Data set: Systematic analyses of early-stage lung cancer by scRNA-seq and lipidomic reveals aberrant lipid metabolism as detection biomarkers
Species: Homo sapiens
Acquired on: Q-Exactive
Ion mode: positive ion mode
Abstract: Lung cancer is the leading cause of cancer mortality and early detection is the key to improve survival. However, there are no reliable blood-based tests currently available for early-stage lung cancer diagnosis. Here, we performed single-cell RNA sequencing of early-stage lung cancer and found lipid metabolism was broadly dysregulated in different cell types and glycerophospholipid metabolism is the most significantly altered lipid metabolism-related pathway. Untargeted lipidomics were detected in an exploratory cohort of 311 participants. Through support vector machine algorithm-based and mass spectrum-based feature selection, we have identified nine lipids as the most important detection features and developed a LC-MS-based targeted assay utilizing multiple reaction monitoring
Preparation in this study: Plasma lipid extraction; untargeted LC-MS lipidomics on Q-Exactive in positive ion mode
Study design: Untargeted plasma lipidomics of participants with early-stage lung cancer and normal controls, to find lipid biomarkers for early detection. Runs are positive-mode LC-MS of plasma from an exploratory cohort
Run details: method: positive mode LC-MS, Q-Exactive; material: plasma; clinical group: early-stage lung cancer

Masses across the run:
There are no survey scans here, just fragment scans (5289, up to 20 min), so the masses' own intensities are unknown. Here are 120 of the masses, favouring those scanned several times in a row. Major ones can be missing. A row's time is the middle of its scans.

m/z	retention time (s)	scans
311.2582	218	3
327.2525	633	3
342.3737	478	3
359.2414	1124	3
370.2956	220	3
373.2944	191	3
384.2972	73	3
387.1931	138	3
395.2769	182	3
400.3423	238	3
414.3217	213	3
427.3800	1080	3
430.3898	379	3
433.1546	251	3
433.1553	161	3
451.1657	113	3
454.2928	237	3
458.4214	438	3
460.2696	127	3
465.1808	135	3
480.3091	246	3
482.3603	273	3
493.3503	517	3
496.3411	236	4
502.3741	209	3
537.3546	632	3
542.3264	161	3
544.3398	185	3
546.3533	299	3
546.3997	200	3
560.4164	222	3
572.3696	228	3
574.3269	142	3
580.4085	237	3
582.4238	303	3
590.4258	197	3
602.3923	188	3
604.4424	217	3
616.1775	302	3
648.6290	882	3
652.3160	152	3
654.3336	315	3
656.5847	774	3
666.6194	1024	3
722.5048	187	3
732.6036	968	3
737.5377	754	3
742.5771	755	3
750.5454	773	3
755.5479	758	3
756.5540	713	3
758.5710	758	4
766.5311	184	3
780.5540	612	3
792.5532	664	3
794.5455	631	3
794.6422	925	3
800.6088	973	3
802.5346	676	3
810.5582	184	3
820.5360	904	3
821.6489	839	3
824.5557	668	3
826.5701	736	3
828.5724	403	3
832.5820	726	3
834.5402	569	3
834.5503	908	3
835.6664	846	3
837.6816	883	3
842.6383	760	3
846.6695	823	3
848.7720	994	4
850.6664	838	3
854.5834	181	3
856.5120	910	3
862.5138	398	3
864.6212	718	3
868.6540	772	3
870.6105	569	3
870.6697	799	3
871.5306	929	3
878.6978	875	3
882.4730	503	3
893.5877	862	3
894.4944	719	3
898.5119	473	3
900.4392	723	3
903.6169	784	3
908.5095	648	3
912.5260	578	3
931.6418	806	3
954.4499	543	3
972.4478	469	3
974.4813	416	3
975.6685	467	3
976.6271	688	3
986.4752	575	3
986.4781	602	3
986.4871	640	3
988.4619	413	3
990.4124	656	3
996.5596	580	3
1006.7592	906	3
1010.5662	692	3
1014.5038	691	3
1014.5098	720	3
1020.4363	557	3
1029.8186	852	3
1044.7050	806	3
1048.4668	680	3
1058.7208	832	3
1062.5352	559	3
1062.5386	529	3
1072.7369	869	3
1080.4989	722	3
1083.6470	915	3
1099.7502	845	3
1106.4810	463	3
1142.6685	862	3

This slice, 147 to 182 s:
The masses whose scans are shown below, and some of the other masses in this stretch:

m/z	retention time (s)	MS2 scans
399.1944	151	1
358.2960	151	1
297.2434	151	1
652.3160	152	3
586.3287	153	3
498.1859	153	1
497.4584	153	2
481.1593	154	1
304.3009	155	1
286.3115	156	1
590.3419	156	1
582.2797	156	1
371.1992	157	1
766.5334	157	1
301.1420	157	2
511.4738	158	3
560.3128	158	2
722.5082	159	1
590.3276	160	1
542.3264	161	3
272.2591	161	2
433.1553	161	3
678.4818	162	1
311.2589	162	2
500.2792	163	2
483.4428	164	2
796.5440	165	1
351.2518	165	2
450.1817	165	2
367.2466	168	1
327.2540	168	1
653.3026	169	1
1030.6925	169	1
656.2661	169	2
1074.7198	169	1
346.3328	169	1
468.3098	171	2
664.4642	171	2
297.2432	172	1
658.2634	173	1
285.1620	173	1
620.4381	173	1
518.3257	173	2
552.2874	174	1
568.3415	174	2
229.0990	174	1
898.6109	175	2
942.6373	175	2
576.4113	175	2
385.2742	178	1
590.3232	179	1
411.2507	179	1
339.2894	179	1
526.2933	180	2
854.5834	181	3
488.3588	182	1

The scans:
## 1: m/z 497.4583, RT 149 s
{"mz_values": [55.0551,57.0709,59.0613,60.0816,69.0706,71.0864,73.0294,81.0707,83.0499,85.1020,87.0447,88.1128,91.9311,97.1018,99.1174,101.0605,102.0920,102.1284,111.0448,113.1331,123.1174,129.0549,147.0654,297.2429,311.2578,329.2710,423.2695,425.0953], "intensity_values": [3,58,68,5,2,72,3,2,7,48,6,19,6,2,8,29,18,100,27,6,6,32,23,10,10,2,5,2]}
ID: The ion is C31H61O4+. Likely class: Fatty Acyls.
Peaks: 57.0709: C4H9+ | 71.0864: C5H11+ | 83.0499: C5H7O+ | 85.1020: C6H13+ | 87.0447: C4H7O2+ | 99.1174: C7H15+ | 101.0605: C5H9O2+ | 111.0448: C6H7O2+ | 113.1331: C8H17+ | 123.1174: C9H15+ | 129.0549: C6H9O3+ | 147.0654: C6H11O4+ | 297.2429: C18H33O3+ | 311.2578: C19H35O3+

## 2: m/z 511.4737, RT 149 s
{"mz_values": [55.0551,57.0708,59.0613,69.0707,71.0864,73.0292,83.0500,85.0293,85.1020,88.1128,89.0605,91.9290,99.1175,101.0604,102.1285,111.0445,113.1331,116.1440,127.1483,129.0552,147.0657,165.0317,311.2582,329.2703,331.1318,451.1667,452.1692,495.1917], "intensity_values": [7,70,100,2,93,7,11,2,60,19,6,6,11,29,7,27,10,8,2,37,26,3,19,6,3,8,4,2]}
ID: The ion is C32H63O4+.
Peaks: 55.0551: C4H7+ | 57.0708: C4H9+ | 71.0864: C5H11+ | 73.0292: C3H5O2+ | 83.0500: C5H7O+ | 85.1020: C6H13+ | 99.1175: C7H15+ | 101.0604: C5H9O2+ | 111.0445: C6H7O2+ | 113.1331: C8H17+ | 129.0552: C6H9O3+ | 147.0657: C6H11O4+ | 311.2582: C19H35O3+ | 329.2703: C19H37O4+

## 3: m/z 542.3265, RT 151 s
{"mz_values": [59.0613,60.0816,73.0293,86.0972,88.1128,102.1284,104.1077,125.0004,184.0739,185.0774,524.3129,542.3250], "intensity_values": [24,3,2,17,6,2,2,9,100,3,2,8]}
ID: The ion is C28H49NO7P+.
Peaks: 86.0972: C5H12N+ | 88.1128: C5H14N+ | 125.0004: C2H6O4P+ | 542.3250: C28H49NO7P+ (precursor)

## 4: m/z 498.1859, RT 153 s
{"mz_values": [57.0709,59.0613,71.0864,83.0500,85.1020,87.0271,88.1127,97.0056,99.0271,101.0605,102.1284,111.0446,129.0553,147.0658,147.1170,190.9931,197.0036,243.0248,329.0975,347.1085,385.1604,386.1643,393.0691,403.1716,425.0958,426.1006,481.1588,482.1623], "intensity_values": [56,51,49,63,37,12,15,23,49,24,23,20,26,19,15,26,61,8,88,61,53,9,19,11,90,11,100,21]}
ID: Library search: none. Candidate ion formulas, none certain: C29H28N3O3S+ 0.43. Small ions: 102.1284 C6H16N+, 88.1127 C5H14N+, 85.1020 C6H13+, 71.0864 C5H11+, 59.0613 C2H7N2+, 57.0709 C4H9+.

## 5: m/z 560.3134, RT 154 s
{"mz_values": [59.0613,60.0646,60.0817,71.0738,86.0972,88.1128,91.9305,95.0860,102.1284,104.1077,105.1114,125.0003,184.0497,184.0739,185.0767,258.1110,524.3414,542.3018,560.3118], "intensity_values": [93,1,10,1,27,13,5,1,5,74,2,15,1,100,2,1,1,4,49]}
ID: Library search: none. Candidate ion formulas, none certain: C33H42N3O5+ 0.18. Small ions: 104.1077 C5H14NO+, 102.1284 C6H16N+, 88.1128 C5H14N+, 86.0972 C5H12N+, 60.0817 C3H10N+, 59.0613 C2H7N2+. Possible markers: 104.1077 (choline).

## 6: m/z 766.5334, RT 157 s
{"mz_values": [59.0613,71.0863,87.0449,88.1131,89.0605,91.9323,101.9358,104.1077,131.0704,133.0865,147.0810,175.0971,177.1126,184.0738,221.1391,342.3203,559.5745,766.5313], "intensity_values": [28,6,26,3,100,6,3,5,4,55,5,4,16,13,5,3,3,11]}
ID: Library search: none. Formula: undetermined. Small ions: 104.1077 C5H14NO+, 89.0605 C4H9O2+, 87.0449 C4H7O2+, 71.0863 C5H11+, 59.0613 C2H7N2+. Possible markers: 89.0605 (polyethylene glycol unit).

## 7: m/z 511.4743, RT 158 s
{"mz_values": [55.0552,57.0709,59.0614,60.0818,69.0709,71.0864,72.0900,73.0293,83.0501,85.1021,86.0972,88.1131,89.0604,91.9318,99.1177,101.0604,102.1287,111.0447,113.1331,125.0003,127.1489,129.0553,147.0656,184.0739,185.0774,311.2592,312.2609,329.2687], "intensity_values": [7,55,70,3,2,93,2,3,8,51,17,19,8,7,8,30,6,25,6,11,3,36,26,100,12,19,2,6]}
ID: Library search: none. Formula: undetermined. Small ions: 113.1331 C8H17+, 102.1287 C6H16N+, 99.1177 C7H15+, 89.0604 C4H9O2+, 88.1131 C5H14N+, 86.0972 C5H12N+, 85.1021 C6H13+, 71.0864 C5H11+, 59.0614 C2H7N2+, 57.0709 C4H9+, 55.0552 C4H7+.

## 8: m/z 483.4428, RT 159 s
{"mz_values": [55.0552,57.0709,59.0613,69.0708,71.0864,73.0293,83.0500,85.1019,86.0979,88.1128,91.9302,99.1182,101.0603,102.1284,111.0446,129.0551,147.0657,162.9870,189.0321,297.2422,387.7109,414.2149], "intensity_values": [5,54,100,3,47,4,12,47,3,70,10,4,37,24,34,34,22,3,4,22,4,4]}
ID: Ion C30H59O4+, likely [M+H]+ of C30H58O4; structure open. A better scan would help confirm this.
Ranked candidates for C30H58O4 [M+H]+: bis(10-methylundecyl) hexanedioate, CC(C)CCCCCCCCCOC(=O)CCCCC(=O)OCCCCCCCCCC(C)C, p=15% | didodecyl hexanedioate, CCCCCCCCCCCCOC(=O)CCCCC(=O)OCCCCCCCCCCCC, p=14% | bis(2-ethyldecyl) hexanedioate, CCCCCCCCC(CC)COC(=O)CCCCC(=O)OCC(CC)CCCCCCCC, p=4% | bis(2-butyloctyl) hexanedioate, CCCCCCC(CCCC)COC(=O)CCCCC(=O)OCC(CCCC)CCCCCC, p=4% | not listed, p=63%
Peaks: 55.0552: C4H7+ | 57.0709: C4H9+ | 71.0864: C5H11+ | 83.0500: C5H7O+ | 85.1019: C6H13+ | 101.0603: C5H9O2+ | 111.0446: C6H7O2+ | 129.0551: C6H9O3+ | 147.0657: C6H11O4+ | 297.2422: C18H33O3+

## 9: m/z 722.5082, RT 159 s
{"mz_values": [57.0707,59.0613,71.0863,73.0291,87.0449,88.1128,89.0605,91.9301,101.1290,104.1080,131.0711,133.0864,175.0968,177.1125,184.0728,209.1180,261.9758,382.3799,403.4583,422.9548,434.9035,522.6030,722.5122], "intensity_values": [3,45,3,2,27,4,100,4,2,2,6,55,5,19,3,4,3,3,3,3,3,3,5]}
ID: Ion C37H72NO12+, likely [M+NH4]+ of C37H68O12; structure open.
Ranked candidates for C37H68O12 [M+NH4]+: CCCCCCCCCc1ccc(OCCOCCOCCOCCOCCOCCOCCOCCOCCOCCOCCO)cc1, p=50% | not listed, p=50%
Peaks: 87.0449: C4H7O2+ | 89.0605: C4H9O2+ | 131.0711: C6H11O3+ | 133.0864: C6H13O3+ | 175.0968: C8H15O4+ | 177.1125: C8H17O4+ | 722.5122: C37H72NO12+ (precursor)

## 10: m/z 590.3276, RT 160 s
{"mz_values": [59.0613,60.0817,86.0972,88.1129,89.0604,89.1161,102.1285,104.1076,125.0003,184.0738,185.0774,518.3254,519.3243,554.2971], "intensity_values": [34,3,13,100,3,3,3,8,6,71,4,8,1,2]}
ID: Ion formula probably C30H50NNaO7P+. Another ion of the same compound would help confirm this.
Peaks: 86.0972: C5H12N+ | 88.1129: C5H14N+ | 104.1076: C5H14NO+

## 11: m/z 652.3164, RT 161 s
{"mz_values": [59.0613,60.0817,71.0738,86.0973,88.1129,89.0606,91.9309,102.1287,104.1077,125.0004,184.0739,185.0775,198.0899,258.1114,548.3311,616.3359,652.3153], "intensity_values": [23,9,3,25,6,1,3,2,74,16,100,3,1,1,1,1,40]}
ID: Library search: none. Formula: undetermined. Small ions: 104.1077 C5H14NO+, 88.1129 C5H14N+, 86.0973 C5H12N+, 60.0817 C3H10N+, 59.0613 C2H7N2+. Possible markers: 104.1077 (choline).

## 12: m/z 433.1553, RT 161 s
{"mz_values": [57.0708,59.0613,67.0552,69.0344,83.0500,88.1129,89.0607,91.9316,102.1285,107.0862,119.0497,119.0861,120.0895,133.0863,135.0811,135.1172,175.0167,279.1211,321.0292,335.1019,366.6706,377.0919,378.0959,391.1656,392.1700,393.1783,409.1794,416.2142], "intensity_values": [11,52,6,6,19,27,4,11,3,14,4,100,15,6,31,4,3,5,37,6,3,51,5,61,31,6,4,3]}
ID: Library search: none. Formula: undetermined. Small ions: 119.0861 C9H11+, 107.0862 C8H11+, 88.1129 C5H14N+, 67.0552 C5H7+, 59.0613 C2H7N2+, 57.0708 C4H9+.

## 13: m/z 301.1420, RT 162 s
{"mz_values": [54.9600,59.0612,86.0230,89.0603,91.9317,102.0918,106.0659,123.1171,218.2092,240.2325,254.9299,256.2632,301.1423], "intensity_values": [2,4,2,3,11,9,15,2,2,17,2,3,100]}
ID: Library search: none. Formula: undetermined. Small ions: 106.0659 C7H8N+, 89.0603 C4H9O2+, 86.0230 C3H4NO2+, 59.0612 C2H7N2+. Possible markers: 89.0603 (polyethylene glycol unit).

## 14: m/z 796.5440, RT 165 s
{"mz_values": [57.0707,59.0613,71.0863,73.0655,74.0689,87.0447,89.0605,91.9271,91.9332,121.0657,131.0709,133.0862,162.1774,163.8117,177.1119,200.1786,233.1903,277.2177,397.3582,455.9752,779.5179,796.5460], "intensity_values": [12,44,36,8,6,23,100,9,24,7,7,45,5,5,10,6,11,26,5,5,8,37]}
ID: Ion formula probably C40H78NO14+.
Ranked candidates for C40H74O14 [M+NH4]+: CCCCCCCCc1ccc(OCCOCCOCCOCCOCCOCCOCCOCCOCCOCCOCCOCCOCCO)cc1, p=29% | not listed, p=71%
Peaks: 57.0707: C4H9+ | 71.0863: C5H11+ | 73.0655: C4H9O+ | 87.0447: C4H7O2+ | 89.0605: C4H9O2+ | 121.0657: C8H9O+ | 131.0709: C6H11O3+ | 133.0862: C6H13O3+ | 177.1119: C8H17O4+ | 233.1903: C16H25O+ | 277.2177: C18H29O2+ | 779.5179: C40H75O14+ (loss of NH3) | 796.5460: C40H78NO14+ (precursor)

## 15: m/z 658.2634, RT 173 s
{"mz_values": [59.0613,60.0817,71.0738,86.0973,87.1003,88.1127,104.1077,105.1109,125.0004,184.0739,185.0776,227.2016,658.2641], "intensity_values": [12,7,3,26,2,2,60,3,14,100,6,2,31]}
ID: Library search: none. Formula: undetermined. Small ions: 104.1077 C5H14NO+, 86.0973 C5H12N+, 60.0817 C3H10N+, 59.0613 C2H7N2+. Possible markers: 104.1077 (choline).

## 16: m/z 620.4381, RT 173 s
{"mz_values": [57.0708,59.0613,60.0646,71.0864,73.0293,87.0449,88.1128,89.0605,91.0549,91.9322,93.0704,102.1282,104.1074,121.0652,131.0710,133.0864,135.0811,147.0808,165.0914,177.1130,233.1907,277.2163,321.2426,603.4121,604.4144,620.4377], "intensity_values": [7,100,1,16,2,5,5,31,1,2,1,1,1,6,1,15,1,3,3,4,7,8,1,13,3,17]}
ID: The ion is C32H62NO10+. Much of the strong signal is not assigned to this ion.

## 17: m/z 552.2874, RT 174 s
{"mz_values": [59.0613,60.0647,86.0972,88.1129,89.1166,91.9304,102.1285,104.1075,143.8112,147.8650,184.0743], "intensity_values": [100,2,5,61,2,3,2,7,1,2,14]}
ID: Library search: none. Formula: undetermined. Small ions: 104.1075 C5H14NO+, 88.1129 C5H14N+, 86.0972 C5H12N+, 59.0613 C2H7N2+.

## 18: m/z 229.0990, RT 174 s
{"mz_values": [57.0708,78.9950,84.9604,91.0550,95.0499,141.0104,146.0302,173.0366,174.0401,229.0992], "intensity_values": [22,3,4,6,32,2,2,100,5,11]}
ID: Ion C11H18O3P+, likely [M+H]+ of C11H17O3P; structure open. Likely class: Benzene and substituted derivatives.
Ranked candidates for C11H17O3P [M+H]+: (4-tert-butylphenoxy)-methylphosphinic acid, CC(C)(C)c1ccc(OP(C)(=O)O)cc1, p=10% | [butoxy(methyl)phosphoryl]oxybenzene, CCCCOP(C)(=O)Oc1ccccc1, p=5% | not listed, p=85%
Peaks: 57.0708: C4H9+ | 91.0550: C7H7+ | 173.0366: C7H10O3P+ (loss of C4H8) | 229.0992: C11H18O3P+ (precursor)

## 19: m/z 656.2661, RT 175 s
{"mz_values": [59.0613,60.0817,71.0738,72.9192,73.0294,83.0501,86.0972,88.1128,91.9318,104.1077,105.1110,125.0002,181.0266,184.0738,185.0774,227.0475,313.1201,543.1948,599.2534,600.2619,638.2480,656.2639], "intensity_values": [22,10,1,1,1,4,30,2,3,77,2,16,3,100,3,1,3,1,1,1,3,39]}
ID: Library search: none. Formula: undetermined. Small ions: 104.1077 C5H14NO+, 86.0972 C5H12N+, 60.0817 C3H10N+, 59.0613 C2H7N2+. Possible markers: 104.1077 (choline).

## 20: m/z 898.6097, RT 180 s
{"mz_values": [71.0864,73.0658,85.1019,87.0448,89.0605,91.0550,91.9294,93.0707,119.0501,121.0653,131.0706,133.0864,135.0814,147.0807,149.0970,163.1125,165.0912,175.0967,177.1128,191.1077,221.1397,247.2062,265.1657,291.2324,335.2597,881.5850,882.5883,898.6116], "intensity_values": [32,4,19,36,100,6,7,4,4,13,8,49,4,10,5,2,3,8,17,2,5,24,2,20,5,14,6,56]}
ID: [M+NH4]+ of C45H84O16; a weak lead is CCCCCCCCCc1ccc(OCCOCCOCCOCCOCCOCCOCCOCCOCCOCCOCCOCCOCCOCCOCCO)cc1 or something close to it.
Ranked candidates for C45H84O16 [M+NH4]+: CCCCCCCCCc1ccc(OCCOCCOCCOCCOCCOCCOCCOCCOCCOCCOCCOCCOCCOCCOCCO)cc1, p=39% | CCC(C)CCC(CC)c1ccc(OCCOCCOCCOCCOCCOCCOCCOCCOCCOCCOCCOCCOCCOCCOCCO)cc1, p=4% | not listed, p=57%
Peaks: 71.0864: C5H11+ | 73.0658: C4H9O+ | 85.1019: C6H13+ | 87.0448: C4H7O2+ | 89.0605: C4H9O2+ | 91.0550: C7H7+ | 121.0653: C8H9O+ | 131.0706: C6H11O3+ | 133.0864: C6H13O3+ | 147.0807: C10H11O+ | 149.0970: C10H13O+ | 175.0967: C8H15O4+ | 177.1128: C8H17O4+ | 221.1397: C10H21O5+ | 247.2062: C17H27O+ | 291.2324: C19H31O2+ | 335.2597: C21H35O3+ | 881.5850: C45H85O16+ (loss of NH3) | 898.6116: C45H88NO16+ (precursor)

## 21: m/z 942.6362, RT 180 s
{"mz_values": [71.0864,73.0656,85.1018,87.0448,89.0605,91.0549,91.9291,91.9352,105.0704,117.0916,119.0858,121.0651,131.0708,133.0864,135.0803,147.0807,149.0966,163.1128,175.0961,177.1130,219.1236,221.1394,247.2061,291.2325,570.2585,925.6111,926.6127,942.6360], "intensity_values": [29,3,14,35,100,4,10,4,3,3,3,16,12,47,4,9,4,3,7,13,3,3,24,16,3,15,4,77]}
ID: [M+NH4]+ of C47H88O17; a weak lead is CCCCCCCCCc1ccc(OCCOCCOCCOCCOCCOCCOCCOCCOCCOCCOCCOCCOCCOCCOCCOCCO)cc1 or something close to it.
Ranked candidates for C47H88O17 [M+NH4]+: CCCCCCCCCc1ccc(OCCOCCOCCOCCOCCOCCOCCOCCOCCOCCOCCOCCOCCOCCOCCOCCO)cc1, p=37% | CCCCCCC(C)(C)c1ccc(OCCOCCOCCOCCOCCOCCOCCOCCOCCOCCOCCOCCOCCOCCOCCOCCO)cc1, p=7% | CCCCCC(C)(CC)c1ccc(OCCOCCOCCOCCOCCOCCOCCOCCOCCOCCOCCOCCOCCOCCOCCOCCO)cc1, p=6% | CCCC(C)(CC(C)C)c1ccc(OCCOCCOCCOCCOCCOCCOCCOCCOCCOCCOCCOCCOCCOCCOCCOCCO)cc1, p=6% | not listed, p=44%
Peaks: 71.0864: C5H11+ | 85.1018: C6H13+ | 87.0448: C4H7O2+ | 89.0605: C4H9O2+ | 91.0549: C7H7+ | 121.0651: C8H9O+ | 131.0708: C6H11O3+ | 133.0864: C6H13O3+ | 147.0807: C10H11O+ | 149.0966: C10H13O+ | 175.0961: C8H15O4+ | 177.1130: C8H17O4+ | 247.2061: C17H27O+ | 291.2325: C19H31O2+ | 925.6111: C47H89O17+ (loss of NH3) | 942.6360: C47H92NO17+ (precursor)

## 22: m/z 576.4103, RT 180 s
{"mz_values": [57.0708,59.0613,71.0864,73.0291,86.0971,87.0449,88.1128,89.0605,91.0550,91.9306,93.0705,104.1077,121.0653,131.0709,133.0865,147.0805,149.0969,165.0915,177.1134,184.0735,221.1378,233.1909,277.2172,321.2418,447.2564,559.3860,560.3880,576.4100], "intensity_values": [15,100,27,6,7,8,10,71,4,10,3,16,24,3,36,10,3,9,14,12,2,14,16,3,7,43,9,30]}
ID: The ion is C30H58NO9+.
Peaks: 57.0708: C4H9+ | 71.0864: C5H11+ | 73.0291: C3H5O2+ | 87.0449: C4H7O2+ | 89.0605: C4H9O2+ | 121.0653: C8H9O+ | 133.0865: C6H13O3+ | 147.0805: C10H11O+ | 165.0915: C10H13O2+ | 177.1134: C8H17O4+ | 233.1909: C16H25O+ | 277.2172: C18H29O2+ | 559.3860: C30H55O9+ (loss of NH3) | 576.4100: C30H58NO9+ (precursor)

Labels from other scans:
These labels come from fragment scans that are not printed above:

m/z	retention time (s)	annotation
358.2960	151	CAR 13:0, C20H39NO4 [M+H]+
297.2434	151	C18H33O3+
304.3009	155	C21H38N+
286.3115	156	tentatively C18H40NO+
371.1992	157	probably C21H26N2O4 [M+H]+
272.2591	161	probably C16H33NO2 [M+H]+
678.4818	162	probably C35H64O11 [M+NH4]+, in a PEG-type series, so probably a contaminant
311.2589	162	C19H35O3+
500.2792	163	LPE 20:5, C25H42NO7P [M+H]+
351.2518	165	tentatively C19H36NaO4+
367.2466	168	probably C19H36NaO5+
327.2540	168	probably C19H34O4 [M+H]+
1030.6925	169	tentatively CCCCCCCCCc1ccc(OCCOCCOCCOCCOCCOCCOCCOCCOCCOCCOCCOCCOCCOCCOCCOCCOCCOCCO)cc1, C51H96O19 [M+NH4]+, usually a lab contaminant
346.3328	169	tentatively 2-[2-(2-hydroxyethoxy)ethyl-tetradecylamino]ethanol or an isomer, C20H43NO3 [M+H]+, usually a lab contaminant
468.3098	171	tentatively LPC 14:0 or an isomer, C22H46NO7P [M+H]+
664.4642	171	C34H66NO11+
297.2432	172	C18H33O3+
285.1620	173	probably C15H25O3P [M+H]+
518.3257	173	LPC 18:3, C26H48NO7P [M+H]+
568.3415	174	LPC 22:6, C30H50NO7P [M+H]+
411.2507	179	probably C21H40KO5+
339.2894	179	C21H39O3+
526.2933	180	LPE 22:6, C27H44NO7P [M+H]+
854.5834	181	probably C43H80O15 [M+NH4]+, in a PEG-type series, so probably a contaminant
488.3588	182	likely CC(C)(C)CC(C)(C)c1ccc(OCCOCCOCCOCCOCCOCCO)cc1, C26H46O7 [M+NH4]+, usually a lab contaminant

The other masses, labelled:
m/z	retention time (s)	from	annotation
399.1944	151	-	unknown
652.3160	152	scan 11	unknown
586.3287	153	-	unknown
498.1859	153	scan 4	unknown
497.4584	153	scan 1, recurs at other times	C31H61O4+ (perhaps background, or a peak's tail)
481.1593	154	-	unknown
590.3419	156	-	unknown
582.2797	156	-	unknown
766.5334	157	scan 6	unknown
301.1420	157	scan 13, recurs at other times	unknown (perhaps background, or a peak's tail)
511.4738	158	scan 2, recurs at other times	C32H63O4+ (perhaps background, or a peak's tail)
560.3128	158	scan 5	unknown
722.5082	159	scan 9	probably C37H68O12 [M+NH4]+, in a PEG-type series, so probably a contaminant
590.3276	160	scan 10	tentatively C30H50NNaO7P+
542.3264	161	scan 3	C28H49NO7P+
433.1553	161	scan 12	unknown
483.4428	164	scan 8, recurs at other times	probably C30H58O4 [M+H]+ (perhaps background, or a peak's tail)
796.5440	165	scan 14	tentatively C40H78NO14+
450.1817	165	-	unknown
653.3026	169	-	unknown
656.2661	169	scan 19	unknown
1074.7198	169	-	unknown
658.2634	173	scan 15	unknown
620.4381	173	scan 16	probably C32H62NO10+ (the spectrum may be mixed)
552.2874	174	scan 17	unknown
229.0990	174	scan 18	probably C11H17O3P [M+H]+
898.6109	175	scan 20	tentatively CCCCCCCCCc1ccc(OCCOCCOCCOCCOCCOCCOCCOCCOCCOCCOCCOCCOCCOCCOCCO)cc1 or an isomer, C45H84O16 [M+NH4]+, usually a lab contaminant
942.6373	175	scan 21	tentatively CCCCCCCCCc1ccc(OCCOCCOCCOCCOCCOCCOCCOCCOCCOCCOCCOCCOCCOCCOCCOCCO)cc1 or an isomer, C47H88O17 [M+NH4]+, usually a lab contaminant
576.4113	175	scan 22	C30H58NO9+
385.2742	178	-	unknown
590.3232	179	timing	probably [M+Na]+ of the molecule that gives 568.3415 (LPC 22:6)

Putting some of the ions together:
- At 174 s, 2 masses probably come from one molecule, LPC 22:6 (C30H50NO7P): 568.3415 [M+H]+ and 590.3232 [M+Na]+.